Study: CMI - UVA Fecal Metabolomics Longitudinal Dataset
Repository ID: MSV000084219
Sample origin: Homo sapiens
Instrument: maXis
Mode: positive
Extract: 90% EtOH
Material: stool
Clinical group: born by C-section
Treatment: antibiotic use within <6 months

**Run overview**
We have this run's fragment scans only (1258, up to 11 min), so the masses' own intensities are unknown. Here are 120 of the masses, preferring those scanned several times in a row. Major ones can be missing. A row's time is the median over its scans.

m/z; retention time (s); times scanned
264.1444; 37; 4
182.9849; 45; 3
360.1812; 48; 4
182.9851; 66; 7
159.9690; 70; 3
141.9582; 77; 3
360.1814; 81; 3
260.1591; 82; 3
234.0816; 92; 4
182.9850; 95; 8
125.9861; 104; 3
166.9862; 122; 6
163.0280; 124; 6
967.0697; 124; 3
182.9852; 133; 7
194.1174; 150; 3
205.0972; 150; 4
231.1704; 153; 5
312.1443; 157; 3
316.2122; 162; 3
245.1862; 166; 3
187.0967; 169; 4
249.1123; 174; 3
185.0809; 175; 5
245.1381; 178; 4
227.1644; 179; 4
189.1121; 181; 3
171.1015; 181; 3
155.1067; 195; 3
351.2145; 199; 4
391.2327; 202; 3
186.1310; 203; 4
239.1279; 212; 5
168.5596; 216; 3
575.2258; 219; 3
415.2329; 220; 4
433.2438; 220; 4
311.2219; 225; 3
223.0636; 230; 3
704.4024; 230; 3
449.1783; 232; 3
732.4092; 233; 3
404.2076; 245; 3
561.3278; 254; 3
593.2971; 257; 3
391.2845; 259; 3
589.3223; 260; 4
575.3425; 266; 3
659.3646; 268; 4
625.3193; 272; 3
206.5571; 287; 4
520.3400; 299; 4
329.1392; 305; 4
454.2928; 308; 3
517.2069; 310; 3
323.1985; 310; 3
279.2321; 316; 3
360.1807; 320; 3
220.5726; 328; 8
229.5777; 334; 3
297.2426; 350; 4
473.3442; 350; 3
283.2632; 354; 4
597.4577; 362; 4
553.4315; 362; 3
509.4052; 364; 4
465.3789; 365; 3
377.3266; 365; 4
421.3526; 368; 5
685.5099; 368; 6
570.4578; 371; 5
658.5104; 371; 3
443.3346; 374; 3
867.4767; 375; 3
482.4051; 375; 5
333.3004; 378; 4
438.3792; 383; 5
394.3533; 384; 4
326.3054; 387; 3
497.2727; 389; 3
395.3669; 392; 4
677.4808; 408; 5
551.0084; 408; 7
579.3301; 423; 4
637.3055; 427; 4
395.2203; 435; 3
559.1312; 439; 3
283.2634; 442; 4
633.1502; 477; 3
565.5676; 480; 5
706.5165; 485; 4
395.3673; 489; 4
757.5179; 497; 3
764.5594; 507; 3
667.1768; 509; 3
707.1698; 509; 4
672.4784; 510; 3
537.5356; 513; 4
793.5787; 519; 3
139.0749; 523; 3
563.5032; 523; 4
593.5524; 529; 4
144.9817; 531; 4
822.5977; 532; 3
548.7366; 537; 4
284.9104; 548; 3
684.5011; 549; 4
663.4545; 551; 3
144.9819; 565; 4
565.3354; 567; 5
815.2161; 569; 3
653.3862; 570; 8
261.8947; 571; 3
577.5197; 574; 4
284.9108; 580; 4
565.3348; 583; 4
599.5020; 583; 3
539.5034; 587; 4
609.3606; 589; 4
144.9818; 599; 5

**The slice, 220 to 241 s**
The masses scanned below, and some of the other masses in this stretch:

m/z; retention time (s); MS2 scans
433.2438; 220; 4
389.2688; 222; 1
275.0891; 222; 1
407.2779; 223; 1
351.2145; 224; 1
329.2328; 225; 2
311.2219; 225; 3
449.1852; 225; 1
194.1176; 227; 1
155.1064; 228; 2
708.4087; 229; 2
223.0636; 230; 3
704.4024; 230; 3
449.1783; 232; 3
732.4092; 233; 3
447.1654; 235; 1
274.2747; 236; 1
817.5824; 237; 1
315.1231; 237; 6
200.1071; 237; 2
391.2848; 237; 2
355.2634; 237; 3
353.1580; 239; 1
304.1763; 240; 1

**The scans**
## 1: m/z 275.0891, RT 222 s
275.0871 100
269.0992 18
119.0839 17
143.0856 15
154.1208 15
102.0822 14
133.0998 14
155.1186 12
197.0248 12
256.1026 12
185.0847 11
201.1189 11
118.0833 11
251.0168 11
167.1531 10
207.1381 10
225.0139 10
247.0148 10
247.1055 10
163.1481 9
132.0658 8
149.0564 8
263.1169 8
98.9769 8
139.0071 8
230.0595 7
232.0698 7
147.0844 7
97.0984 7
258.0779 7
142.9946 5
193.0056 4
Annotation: Low-mass fragments fit 143.0856 C11H11+.

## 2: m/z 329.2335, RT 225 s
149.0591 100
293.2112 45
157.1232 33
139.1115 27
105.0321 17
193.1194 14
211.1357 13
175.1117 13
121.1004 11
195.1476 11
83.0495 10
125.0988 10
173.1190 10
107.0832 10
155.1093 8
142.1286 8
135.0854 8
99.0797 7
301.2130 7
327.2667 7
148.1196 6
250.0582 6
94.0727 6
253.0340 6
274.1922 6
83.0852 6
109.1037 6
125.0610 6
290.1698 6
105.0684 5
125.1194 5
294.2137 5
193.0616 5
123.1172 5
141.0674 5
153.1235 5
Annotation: Ion formula C18H33O5+; adduct and structure open. A better scan would help confirm this. Estimated probability 0.94.
Peak formulas, by exact mass: 293.2112 = C18H29O3+ (loss of 2 H2O); 175.1117 = C12H15O+; 149.0591 = C9H9O2+; 139.1115 = C9H15O+; 123.1172 = C9H15+; 121.1004 = C9H13+; 99.0797 = C6H11O+; 83.0852 = C6H11+; 83.0495 = C5H7O+

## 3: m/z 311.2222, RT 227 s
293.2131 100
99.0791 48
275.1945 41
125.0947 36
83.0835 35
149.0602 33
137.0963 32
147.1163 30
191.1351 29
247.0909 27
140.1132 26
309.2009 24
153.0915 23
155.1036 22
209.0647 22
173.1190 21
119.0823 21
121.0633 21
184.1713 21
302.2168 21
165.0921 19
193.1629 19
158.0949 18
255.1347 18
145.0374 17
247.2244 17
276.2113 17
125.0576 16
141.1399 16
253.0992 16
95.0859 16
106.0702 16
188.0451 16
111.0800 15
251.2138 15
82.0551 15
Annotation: Ion formula C18H31O4+; adduct and structure open. A better scan would help confirm this. Some main peaks are unassigned, so the spectrum may be mixed.

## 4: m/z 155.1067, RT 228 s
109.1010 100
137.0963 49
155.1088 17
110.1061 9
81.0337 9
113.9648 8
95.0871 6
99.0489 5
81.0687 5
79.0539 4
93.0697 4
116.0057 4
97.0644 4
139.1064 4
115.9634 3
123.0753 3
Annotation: Likely formula C9H14O2 ([M+H]+, ion C9H15O2+). A better scan would help confirm this. Estimated probability 0.91.
Peak formulas, by exact mass: 137.0963 = C9H13O+ (loss of H2O); 109.1010 = C8H13+ (loss of CH2O2); 97.0644 = C6H9O+ (loss of C3H6O); 93.0697 = C7H9+ (loss of C2H6O2); 81.0687 = C6H9+ (loss of C3H6O2); 81.0337 = C5H5O+ (loss of C4H10O); 79.0539 = C6H7+ (loss of C3H8O2)
Candidates for C9H14O2 [M+H]+, with the chance of each: 0.34 4-methyl-2-propan-2-yl-2,3-dihydropyran-6-one, CC1=CC(=O)OC(C(C)C)C1; 0.14 2-nonen-4-olide, CCCCCC1C=CC(=O)O1; 0.03 2-butan-2-yl-2,3-dihydropyran-6-one, CCC(C)C1CC=CC(=O)O1; 0.03 2-butyl-3-methyl-2H-furan-5-one, CCCCC1OC(=O)C=C1C; 0.03 2-(3-methylcyclohexen-1-yl)acetic acid, CC1C=C(CC(=O)O)CCC1; 0.43 not listed

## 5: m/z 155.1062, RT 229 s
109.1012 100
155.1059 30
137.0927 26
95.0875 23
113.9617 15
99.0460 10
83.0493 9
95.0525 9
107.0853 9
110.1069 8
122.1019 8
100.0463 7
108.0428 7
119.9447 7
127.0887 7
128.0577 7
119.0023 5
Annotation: Likely formula C9H14O2 ([M+H]+, ion C9H15O2+). A better scan would help confirm this. Estimated probability 0.82.
Peak formulas, by exact mass: 155.1059 = precursor; 109.1012 = C8H13+ (loss of CH2O2); 107.0853 = C8H11+ (loss of CH4O2); 83.0493 = C5H7O+ (loss of C4H8O)

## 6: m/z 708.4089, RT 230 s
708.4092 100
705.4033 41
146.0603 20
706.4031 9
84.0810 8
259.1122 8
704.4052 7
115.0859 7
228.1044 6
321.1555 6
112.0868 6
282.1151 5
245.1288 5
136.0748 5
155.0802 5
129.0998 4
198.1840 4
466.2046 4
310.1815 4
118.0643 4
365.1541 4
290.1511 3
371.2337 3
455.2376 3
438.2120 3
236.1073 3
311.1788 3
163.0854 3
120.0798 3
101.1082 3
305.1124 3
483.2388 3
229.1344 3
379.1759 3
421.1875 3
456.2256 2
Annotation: Low-mass fragments fit 115.0859 C5H11N2O+, 112.0868 C5H10N3+, 84.0810 C5H10N+.

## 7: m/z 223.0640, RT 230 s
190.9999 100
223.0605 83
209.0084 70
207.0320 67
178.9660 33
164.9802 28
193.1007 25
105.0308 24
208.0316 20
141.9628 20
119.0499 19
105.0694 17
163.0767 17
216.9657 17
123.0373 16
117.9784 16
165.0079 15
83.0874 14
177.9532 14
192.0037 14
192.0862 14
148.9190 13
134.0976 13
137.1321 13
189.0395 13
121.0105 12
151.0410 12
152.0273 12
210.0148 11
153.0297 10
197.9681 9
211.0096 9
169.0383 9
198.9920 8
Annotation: Low-mass fragments fit 105.0694 C8H9+.

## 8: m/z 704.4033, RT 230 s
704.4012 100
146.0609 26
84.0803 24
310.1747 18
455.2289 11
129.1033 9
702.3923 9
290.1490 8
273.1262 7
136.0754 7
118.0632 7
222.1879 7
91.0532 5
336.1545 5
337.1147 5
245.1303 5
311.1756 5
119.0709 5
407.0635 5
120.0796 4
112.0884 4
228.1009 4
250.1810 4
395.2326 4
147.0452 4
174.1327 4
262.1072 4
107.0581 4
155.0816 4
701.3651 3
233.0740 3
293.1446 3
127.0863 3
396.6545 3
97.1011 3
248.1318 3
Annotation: Low-mass fragments fit 136.0754 C8H10NO+, 127.0863 C6H11N2O+, 97.1011 C7H13+, 84.0803 C5H10N+.

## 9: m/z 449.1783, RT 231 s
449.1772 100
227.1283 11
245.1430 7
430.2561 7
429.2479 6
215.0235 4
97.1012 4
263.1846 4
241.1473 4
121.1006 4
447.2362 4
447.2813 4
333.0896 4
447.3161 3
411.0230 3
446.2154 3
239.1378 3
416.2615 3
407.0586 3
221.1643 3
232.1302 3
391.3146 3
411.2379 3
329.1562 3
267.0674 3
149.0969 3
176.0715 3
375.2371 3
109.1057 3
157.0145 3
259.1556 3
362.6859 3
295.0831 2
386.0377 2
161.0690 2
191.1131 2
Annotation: Low-mass fragments fit 121.1006 C9H13+, 97.1012 C7H13+.

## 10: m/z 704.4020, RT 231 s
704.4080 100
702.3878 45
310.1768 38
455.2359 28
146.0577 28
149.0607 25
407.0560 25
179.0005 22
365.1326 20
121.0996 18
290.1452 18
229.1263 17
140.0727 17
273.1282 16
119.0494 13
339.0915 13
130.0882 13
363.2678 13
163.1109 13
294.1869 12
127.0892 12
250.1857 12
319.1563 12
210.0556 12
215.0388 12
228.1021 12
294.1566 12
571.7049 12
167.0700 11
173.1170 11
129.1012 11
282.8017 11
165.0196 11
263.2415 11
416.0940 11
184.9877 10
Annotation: Low-mass fragments fit 173.1170 C9H17O3+, 167.0700 C9H11O3+, 163.1109 C11H15O+.

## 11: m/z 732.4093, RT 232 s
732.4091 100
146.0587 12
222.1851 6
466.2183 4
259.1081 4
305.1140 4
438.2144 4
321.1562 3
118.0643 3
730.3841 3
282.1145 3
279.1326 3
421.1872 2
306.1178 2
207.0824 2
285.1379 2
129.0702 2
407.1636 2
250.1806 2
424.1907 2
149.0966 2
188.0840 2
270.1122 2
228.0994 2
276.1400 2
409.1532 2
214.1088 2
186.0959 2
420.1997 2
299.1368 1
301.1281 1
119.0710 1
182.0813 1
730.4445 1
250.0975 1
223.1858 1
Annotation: Low-mass fragments fit 118.0643 C8H8N+.

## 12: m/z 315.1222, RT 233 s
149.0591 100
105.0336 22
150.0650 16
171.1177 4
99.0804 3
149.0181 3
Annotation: [M+H]+ of C18H18O5, probably Diethylene glycol dibenzoate, O=C(OCCOCCOC(=O)c1ccccc1)c1ccccc1. Estimated probability 0.81.
Peak formulas, by exact mass: 149.0591 = C9H9O2+ (*CCOC(=O)c1ccccc1); 105.0336 = C7H5O+ benzoyl
Candidates for C18H18O5 [M+H]+, with the chance of each: 0.81 Diethylene glycol dibenzoate, O=C(OCCOCCOC(=O)c1ccccc1)c1ccccc1; 0.19 not listed

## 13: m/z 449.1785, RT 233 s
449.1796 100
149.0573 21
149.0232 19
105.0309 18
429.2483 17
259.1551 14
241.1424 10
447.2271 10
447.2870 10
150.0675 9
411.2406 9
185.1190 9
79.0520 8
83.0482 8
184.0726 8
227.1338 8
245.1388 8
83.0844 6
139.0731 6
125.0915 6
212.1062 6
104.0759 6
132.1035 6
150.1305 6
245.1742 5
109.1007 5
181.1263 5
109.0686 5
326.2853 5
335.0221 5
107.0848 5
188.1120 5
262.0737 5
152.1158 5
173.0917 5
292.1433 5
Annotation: Low-mass fragments fit 173.0917 C7H13N2O3+, 109.1007 C8H13+, 107.0848 C8H11+.

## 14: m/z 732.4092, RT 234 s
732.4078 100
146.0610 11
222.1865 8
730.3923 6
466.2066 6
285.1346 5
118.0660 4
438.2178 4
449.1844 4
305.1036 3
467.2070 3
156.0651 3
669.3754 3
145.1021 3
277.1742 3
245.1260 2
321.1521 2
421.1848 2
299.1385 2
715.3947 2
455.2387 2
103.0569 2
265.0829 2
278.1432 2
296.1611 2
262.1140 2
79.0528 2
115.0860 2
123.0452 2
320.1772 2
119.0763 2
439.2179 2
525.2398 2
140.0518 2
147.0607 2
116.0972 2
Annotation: Low-mass fragments fit 156.0651 C7H10NO3+, 115.0860 C5H11N2O+.

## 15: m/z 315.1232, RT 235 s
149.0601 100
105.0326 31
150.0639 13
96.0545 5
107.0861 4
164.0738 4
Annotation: [M+H]+ of C18H18O5, probably Diethylene glycol dibenzoate, O=C(OCCOCCOC(=O)c1ccccc1)c1ccccc1. A better scan would help confirm this. Estimated probability 0.87.
Peak formulas, by exact mass: 149.0601 = C9H9O2+ (*CCOC(=O)c1ccccc1); 107.0861 = C8H11+; 105.0326 = C7H5O+ benzoyl
Candidates for C18H18O5 [M+H]+, with the chance of each: 0.87 Diethylene glycol dibenzoate, O=C(OCCOCCOC(=O)c1ccccc1)c1ccccc1; 0.13 not listed

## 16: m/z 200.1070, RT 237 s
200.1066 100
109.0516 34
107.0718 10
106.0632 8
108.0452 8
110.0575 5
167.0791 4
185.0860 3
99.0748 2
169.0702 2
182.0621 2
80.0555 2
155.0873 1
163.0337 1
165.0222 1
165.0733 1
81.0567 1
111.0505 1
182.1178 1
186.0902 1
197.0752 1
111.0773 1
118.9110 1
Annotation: Likely formula C13H13NO ([M+H]+, ion C13H14NO+). Estimated probability 0.93. Class: Benzene and substituted derivatives. A better scan would help confirm this.
Peak formulas, by exact mass: 200.1066 = precursor; 109.0516 = C6H7NO+•; 107.0718 = C7H9N+•

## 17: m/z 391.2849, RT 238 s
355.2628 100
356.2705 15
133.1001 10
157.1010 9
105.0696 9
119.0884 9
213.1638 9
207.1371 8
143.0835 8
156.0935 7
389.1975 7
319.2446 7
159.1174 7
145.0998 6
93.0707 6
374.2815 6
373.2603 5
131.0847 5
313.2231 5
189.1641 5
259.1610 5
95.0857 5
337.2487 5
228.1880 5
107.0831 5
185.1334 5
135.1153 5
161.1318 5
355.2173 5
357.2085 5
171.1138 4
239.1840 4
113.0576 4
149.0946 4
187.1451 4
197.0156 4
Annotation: Likely formula C24H38O4 ([M+H]+, ion C24H39O4+). Estimated probability 0.80. Class: Steroids and steroid derivatives.
Peak formulas, by exact mass: 356.2705 = C24H36O2+•; 355.2628 = C24H35O2+ (loss of 2 H2O); 213.1638 = C16H21+; 207.1371 = C13H19O2+; 189.1641 = C14H21+; 161.1318 = C12H17+; 157.1010 = C12H13+; 133.1001 = C10H13+; 131.0847 = C10H11+; 105.0696 = C8H9+; 95.0857 = C7H11+

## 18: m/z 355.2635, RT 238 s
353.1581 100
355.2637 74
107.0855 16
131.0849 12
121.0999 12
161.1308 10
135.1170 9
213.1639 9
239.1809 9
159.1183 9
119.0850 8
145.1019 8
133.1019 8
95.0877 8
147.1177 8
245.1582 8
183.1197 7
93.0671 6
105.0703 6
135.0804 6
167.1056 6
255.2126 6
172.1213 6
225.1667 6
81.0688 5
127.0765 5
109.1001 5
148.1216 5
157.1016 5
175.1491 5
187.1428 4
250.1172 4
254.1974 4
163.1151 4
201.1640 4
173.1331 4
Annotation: Elutes with scan 17, and the two masses fit one molecule, C24H38O4, as [M+H]+ there and [M+H-2H2O]+ here. So this ion is probably C24H35O2+.

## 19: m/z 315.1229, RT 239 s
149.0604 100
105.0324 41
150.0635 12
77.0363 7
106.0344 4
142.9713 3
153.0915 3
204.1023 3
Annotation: Ion formula C18H19O5+; adduct and structure open. A better scan would help confirm this.

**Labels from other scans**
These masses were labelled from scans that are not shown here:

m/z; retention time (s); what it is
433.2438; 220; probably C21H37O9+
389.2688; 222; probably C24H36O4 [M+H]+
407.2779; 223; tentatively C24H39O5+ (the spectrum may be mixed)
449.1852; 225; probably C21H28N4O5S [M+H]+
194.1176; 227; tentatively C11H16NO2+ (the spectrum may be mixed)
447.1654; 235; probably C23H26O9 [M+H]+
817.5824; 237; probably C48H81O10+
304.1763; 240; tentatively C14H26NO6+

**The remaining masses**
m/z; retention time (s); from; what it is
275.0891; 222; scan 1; no label
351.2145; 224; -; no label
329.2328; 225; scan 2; probably C18H33O5+
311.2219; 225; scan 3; probably C18H31O4+ (the spectrum may be mixed)
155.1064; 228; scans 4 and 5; probably C9H14O2 [M+H]+
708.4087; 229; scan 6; no label
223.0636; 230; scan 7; no label
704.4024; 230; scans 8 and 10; no label
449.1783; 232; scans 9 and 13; no label
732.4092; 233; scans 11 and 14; no label
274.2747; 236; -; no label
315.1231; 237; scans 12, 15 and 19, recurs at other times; likely Diethylene glycol dibenzoate, C18H18O5 [M+H]+, usually a lab contaminant (perhaps background, or a peak's tail)
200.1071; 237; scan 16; probably C13H13NO [M+H]+
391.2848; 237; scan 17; probably C24H38O4 [M+H]+
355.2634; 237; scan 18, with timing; probably [M+H-2H2O]+ of the molecule that gives 391.2848 (C24H38O4)
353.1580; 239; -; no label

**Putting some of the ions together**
- At 237 s, 2 masses probably come from one molecule, C24H38O4: 391.2848 [M+H]+ and 355.2634 [M+H-2H2O]+.